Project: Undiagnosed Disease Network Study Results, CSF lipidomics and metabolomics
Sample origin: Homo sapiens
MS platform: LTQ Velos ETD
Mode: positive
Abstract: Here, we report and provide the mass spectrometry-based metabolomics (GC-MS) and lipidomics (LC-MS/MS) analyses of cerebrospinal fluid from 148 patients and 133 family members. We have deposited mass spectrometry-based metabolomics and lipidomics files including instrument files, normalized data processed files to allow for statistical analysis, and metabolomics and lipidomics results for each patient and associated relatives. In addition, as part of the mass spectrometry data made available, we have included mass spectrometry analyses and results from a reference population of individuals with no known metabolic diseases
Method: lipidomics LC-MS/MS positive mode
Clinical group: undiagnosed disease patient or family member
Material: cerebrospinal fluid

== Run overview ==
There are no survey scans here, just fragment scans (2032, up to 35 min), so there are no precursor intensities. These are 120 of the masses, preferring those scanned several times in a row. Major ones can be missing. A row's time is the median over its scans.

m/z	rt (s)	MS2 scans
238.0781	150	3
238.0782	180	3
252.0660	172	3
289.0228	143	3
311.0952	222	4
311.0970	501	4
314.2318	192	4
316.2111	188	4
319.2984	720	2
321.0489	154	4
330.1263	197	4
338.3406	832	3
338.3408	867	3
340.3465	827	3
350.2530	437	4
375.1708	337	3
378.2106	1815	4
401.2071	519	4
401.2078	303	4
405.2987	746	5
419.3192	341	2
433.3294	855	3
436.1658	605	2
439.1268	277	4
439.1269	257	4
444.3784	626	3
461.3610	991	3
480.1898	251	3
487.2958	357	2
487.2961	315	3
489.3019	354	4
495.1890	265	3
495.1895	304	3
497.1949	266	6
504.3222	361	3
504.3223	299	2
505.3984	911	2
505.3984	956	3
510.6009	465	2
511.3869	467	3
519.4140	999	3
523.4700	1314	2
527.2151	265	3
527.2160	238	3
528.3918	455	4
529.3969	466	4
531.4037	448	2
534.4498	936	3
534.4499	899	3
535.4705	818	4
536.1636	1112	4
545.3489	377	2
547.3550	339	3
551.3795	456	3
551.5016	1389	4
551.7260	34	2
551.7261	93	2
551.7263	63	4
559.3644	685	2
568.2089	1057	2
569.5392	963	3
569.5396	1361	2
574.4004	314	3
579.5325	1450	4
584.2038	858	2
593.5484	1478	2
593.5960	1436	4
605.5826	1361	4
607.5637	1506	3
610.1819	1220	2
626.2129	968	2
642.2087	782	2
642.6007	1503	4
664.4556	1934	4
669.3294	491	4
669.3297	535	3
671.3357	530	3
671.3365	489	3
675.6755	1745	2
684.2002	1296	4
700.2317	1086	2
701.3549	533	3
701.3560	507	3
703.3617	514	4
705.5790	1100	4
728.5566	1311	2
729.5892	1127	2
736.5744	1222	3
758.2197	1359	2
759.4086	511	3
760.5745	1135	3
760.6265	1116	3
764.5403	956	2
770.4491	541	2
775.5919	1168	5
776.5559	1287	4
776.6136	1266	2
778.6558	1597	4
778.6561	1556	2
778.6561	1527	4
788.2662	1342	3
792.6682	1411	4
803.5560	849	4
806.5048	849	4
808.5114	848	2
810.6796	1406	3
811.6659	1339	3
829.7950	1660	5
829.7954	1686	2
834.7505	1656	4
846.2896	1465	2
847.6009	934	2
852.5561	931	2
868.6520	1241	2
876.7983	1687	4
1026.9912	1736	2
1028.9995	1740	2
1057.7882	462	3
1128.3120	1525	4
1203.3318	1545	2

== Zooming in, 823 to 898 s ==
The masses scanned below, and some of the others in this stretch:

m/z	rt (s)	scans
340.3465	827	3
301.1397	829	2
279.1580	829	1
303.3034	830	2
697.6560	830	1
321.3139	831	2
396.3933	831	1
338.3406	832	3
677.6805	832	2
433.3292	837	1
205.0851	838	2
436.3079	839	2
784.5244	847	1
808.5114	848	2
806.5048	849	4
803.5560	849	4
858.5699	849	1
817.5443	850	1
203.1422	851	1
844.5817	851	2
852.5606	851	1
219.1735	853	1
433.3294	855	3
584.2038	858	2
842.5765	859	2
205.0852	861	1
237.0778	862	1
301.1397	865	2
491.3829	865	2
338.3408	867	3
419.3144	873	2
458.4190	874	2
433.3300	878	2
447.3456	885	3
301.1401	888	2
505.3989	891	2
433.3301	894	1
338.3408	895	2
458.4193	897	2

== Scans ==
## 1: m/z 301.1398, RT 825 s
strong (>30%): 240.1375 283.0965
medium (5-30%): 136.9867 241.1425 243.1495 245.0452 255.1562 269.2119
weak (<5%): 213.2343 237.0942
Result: The ion is C16H22NaO4+. Another ion of the same compound would help confirm this.

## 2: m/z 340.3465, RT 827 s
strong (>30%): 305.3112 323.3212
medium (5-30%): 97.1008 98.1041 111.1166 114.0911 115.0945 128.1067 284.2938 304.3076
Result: Losses from the precursor: NH3 to 323.3212. Small ions: 128.1067 C7H14NO+, 114.0911 C6H12NO+, 111.1166 C8H15+, 97.1008 C7H13+. No confident formula. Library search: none.

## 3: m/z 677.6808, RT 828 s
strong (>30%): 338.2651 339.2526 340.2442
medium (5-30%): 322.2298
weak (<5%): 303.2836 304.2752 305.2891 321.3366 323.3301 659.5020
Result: Tentative composition C44H87N2O2+. The selected precursor is its M+2 isotope peak.

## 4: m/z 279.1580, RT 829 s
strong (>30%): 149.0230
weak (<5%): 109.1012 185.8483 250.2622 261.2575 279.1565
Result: C16H23O4+; most likely C16H22O4 as [M+H]+. No structure assigned. Likely class: Benzene and substituted derivatives.
Fragment ions:
279.1565 precursor
149.0230 C8H5O3+ loss of C8H18O

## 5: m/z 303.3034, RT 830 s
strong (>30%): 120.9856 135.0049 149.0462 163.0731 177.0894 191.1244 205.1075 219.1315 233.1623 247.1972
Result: The ion is C22H39+. This scan alone may not settle the call. Much of the strong signal is not assigned to this ion.

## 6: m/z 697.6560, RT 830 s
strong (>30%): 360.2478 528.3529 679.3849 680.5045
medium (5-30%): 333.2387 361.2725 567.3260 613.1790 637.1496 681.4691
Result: The ion is C44H86N2NaO2+. Another ion of the same compound would help confirm this. Much of the strong signal is not assigned to this ion.

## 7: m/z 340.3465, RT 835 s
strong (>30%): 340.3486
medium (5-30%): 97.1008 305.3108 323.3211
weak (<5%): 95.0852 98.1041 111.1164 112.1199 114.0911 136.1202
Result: Losses from the precursor: NH3 to 323.3211, H2O + NH3 to 305.3108. Small ions: 114.0911 C6H12NO+, 111.1164 C8H15+, 97.1008 C7H13+, 95.0852 C7H11+. No confident formula. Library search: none.

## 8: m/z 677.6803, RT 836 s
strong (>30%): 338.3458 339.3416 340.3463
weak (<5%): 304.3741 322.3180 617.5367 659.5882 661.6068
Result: Tentative composition C44H87N2O2+. The selected precursor is its M+2 isotope peak.

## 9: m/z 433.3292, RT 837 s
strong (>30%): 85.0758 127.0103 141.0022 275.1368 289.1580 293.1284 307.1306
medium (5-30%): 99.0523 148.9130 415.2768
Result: Tentative composition C27H45O4+. This scan alone may not settle the call. Much of the strong signal is not assigned to this ion.

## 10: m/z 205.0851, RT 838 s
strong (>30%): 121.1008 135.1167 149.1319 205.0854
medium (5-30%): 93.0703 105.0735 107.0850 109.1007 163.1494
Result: The ion is C12H13O3+.

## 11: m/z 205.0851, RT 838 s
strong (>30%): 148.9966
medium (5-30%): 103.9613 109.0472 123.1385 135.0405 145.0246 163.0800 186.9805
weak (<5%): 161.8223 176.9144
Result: The ion is C12H13O3+. This scan alone may not settle the call. Much of the strong signal is not assigned to this ion.

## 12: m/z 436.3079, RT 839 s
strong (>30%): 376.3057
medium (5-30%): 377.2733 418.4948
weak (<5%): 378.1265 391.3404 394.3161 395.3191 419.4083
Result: Formula candidates: C22H46NO5S+, score 0.32. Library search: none.

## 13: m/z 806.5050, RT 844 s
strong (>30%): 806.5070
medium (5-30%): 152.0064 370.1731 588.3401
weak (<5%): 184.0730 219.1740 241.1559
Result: Tentatively CC(C)Cc1cc(Cn2c(=O)n(Cc3cc(CC(C)C)c(O)c(C(C)(C)C)c3)c(=O)n(Cc3cc(CC(C)C)c(O)c(C(C)(C)C)c3)c2=O)cc(C(C)(C)C)c1O or a related isomer (C48H69N3O6, [M+Na]+). Likely class: Benzene and substituted derivatives.
Fragment ions:
806.5070 precursor
370.1731 C18H25N3NaO4+
241.1559 C15H22NaO+
219.1740 C15H23O+
152.0064 C3H3N3NaO3+

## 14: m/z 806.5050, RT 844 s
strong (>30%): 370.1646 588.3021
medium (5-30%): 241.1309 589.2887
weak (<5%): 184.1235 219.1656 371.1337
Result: C48H69N3NaO6+; most likely C48H69N3O6 as [M+Na]+. No structure assigned. Likely class: Benzene and substituted derivatives. This scan alone may not settle the call.
Fragment ions:
588.3021 C32H43N3NaO6+
370.1646 C21H24NO5+
241.1309 C13H18N2NaO+

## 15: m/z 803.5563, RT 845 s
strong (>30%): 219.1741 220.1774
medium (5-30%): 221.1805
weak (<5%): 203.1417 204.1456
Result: Tentatively Irganox 3114, CC(C)(C)c1cc(Cn2c(=O)n(Cc3cc(C(C)(C)C)c(O)c(C(C)(C)C)c3)c(=O)n(Cc3cc(C(C)(C)C)c(O)c(C(C)(C)C)c3)c2=O)cc(C(C)(C)C)c1O (C48H69N3O6, [M+NH4]+). The selected precursor is its M+2 isotope peak.

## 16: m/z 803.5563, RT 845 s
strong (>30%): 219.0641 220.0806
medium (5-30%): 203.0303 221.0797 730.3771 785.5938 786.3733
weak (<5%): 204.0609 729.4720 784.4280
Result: Tentatively Irganox 3114, CC(C)(C)c1cc(Cn2c(=O)n(Cc3cc(C(C)(C)C)c(O)c(C(C)(C)C)c3)c(=O)n(Cc3cc(C(C)(C)C)c(O)c(C(C)(C)C)c3)c2=O)cc(C(C)(C)C)c1O or a related isomer (C48H69N3O6, [M+NH4]+). The selected precursor is its M+2 isotope peak.

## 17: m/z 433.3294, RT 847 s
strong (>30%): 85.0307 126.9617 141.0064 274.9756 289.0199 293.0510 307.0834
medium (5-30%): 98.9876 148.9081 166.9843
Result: Tentative composition C27H45O4+. This scan alone may not settle the call. Much of the strong signal is not assigned to this ion.

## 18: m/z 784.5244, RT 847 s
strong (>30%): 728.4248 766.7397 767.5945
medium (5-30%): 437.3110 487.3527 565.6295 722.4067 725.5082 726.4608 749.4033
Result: Elutes with scan 13, and together they fit one molecule, C48H69N3O6, as [M+Na]+ there and [M+H]+ here. So this ion is probably C48H70N3O6+.

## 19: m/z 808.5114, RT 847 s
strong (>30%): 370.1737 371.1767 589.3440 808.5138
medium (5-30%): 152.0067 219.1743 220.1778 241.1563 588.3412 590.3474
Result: Tentative composition C48H69N3NaO6+. The selected precursor is its M+2 isotope peak.

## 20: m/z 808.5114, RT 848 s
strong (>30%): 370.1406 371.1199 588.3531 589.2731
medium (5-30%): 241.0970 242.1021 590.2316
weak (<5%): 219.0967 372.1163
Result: Tentative composition C48H69N3NaO6+. The selected precursor is its M+2 isotope peak.

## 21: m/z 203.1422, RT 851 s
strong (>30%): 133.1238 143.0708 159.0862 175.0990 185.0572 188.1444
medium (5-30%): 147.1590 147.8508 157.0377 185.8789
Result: No confident formula. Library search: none.

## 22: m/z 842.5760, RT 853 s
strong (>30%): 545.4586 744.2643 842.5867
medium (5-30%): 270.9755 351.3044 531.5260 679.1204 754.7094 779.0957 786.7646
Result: Tentative composition C50H76N5O6+. Another ion of the same compound would help confirm this.

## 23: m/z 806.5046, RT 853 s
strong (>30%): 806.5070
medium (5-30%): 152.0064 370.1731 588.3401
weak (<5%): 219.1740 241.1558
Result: Tentatively CC(C)Cc1cc(Cn2c(=O)n(Cc3cc(CC(C)C)c(O)c(C(C)(C)C)c3)c(=O)n(Cc3cc(CC(C)C)c(O)c(C(C)(C)C)c3)c2=O)cc(C(C)(C)C)c1O or a related isomer (C48H69N3O6, [M+Na]+). Likely class: Benzene and substituted derivatives.
Fragment ions:
806.5070 precursor
370.1731 C18H25N3NaO4+
241.1558 C15H22NaO+
219.1740 C15H23O+
152.0064 C3H3N3NaO3+

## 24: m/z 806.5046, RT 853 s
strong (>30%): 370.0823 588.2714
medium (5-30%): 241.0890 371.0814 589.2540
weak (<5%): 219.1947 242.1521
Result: Tentative composition C48H69N3NaO6+. This scan alone may not settle the call. Much of the strong signal is not assigned to this ion.

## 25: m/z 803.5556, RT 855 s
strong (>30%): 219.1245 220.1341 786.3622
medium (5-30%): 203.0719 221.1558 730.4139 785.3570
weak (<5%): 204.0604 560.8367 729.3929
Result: Tentative composition C48H73N4O6+. The selected precursor is its M+2 isotope peak.

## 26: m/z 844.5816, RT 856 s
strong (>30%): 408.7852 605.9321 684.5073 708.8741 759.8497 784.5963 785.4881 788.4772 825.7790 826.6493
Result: Tentative composition C49H83NO8P+. Much of the strong signal is not assigned to this ion.

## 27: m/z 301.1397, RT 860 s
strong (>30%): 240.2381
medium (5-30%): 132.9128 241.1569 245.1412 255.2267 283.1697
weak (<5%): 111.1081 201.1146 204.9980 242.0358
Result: Tentative composition C16H22NaO4+. This scan alone may not settle the call.

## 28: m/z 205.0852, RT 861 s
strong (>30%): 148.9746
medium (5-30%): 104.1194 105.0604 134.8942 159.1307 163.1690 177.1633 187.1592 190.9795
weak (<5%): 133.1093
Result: The ion is C12H13O3+. This scan alone may not settle the call. Much of the strong signal is not assigned to this ion.

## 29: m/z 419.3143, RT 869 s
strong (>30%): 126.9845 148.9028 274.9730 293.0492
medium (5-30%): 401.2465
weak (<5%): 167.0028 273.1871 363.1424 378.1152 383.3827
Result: The ion is C26H43O4+. This scan alone may not settle the call. Much of the strong signal is not assigned to this ion.

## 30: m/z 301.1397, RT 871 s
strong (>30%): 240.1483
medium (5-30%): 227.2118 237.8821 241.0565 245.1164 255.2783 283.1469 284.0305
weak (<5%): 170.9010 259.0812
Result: Tentative composition C16H22NaO4+.
Fragment ions:
245.1164 C15H17O3+
240.1483 C15H21NaO+•
Candidates for C16H22O4 [M+Na]+, with the chance of each:
0.23 Dibutyl phthalate, CCCCOC(=O)c1ccccc1C(=O)OCCCC
0.06 MEHP, CCCCC(CC)COC(=O)c1ccccc1C(=O)O
0.71 none of these

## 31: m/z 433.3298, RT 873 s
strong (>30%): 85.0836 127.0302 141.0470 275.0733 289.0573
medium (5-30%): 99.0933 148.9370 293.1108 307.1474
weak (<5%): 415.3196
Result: Tentative composition C27H45O4+. This scan alone may not settle the call. Much of the strong signal is not assigned to this ion.

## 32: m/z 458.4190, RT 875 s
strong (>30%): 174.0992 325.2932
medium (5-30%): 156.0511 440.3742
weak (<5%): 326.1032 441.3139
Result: The ion is C27H56NO4+. This scan alone may not settle the call. Much of the strong signal is not assigned to this ion.

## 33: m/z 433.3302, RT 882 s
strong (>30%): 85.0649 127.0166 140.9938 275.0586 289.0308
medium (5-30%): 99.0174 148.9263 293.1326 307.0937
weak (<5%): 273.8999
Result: Tentative composition C27H45O4+. This scan alone may not settle the call. Much of the strong signal is not assigned to this ion.

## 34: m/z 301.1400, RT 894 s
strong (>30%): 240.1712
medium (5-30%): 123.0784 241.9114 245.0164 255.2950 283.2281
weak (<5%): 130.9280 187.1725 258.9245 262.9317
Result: Tentative composition C16H22NaO4+. This scan alone may not settle the call.

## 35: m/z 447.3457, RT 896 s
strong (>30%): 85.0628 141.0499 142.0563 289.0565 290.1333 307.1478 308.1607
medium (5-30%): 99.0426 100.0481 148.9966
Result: Tentative composition C28H47O4+. This scan alone may not settle the call. Much of the strong signal is not assigned to this ion.

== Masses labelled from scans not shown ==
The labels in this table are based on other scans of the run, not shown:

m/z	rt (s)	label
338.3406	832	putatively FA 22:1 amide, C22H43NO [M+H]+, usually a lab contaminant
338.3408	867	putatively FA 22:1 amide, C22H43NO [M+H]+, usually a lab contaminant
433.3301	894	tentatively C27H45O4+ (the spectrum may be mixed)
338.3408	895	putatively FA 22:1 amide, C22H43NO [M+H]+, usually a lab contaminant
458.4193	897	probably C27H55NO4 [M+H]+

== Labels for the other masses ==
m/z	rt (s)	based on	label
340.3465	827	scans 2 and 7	unlabelled
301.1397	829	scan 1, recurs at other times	probably C16H22NaO4+ (perhaps background, or a peak's tail)
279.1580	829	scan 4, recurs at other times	probably C16H22O4 [M+H]+ (perhaps background, or a peak's tail)
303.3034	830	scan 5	probably C22H39+ (the spectrum may be mixed)
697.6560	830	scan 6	probably C44H86N2NaO2+ (the spectrum may be mixed)
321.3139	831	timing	probably [M+H-NH3]+ of the molecule that gives 338.3406 (putatively FA 22:1 amide), usually a lab contaminant
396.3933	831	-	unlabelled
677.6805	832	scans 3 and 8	perhaps an isotope peak of C44H87N2O2+
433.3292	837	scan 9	tentatively C27H45O4+ (the spectrum may be mixed)
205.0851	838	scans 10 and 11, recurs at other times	probably C12H13O3+ (perhaps background, or a peak's tail)
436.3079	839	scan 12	unlabelled
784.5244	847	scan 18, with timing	probably [M+H]+ of the molecule that gives 806.5048 (C48H69N3O6), usually a lab contaminant
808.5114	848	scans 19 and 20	perhaps an isotope peak of C48H69N3NaO6+
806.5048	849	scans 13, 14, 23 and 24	tentatively CC(C)Cc1cc(Cn2c(=O)n(Cc3cc(CC(C)C)c(O)c(C(C)(C)C)c3)c(=O)n(Cc3cc(CC(C)C)c(O)c(C(C)(C)C)c3)c2=O)cc(C(C)(C)C)c1O or an isomer, C48H69N3O6 [M+Na]+, usually a lab contaminant
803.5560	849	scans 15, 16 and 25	perhaps an isotope peak of C48H73N4O6+
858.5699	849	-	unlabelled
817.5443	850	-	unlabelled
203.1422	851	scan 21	unlabelled
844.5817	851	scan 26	tentatively C49H83NO8P+ (the spectrum may be mixed)
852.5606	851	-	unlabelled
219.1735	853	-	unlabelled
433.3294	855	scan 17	tentatively C27H45O4+ (the spectrum may be mixed)
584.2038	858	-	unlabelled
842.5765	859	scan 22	tentatively C50H76N5O6+
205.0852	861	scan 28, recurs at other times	probably C12H13O3+ (the spectrum may be mixed) (perhaps background, or a peak's tail)
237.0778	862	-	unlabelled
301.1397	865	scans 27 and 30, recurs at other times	tentatively C16H22NaO4+ (perhaps background, or a peak's tail)
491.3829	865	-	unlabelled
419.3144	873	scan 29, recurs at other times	probably C26H43O4+ (the spectrum may be mixed) (perhaps background, or a peak's tail)
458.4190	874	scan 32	probably C27H56NO4+ (the spectrum may be mixed)
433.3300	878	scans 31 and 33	tentatively C27H45O4+ (the spectrum may be mixed)
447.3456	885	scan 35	tentatively C28H47O4+ (the spectrum may be mixed)
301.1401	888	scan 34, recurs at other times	tentatively C16H22NaO4+ (perhaps background, or a peak's tail)
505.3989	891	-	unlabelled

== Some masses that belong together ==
- At 832 s, 2 masses probably come from one molecule, putatively FA 22:1 amide (C22H43NO), usually a lab contaminant: 338.3406 [M+H]+ and 321.3139 [M+H-NH3]+.
- At 849 s, 2 masses probably come from one molecule, tentatively CC(C)Cc1cc(Cn2c(=O)n(Cc3cc(CC(C)C)c(O)c(C(C)(C)C)c3)c(=O)n(Cc3cc(CC(C)C)c(O)c(C(C)(C)C)c3)c2=O)cc(C(C)(C)C)c1O or an isomer (C48H69N3O6), usually a lab contaminant: 806.5048 [M+Na]+ and 784.5244 [M+H]+.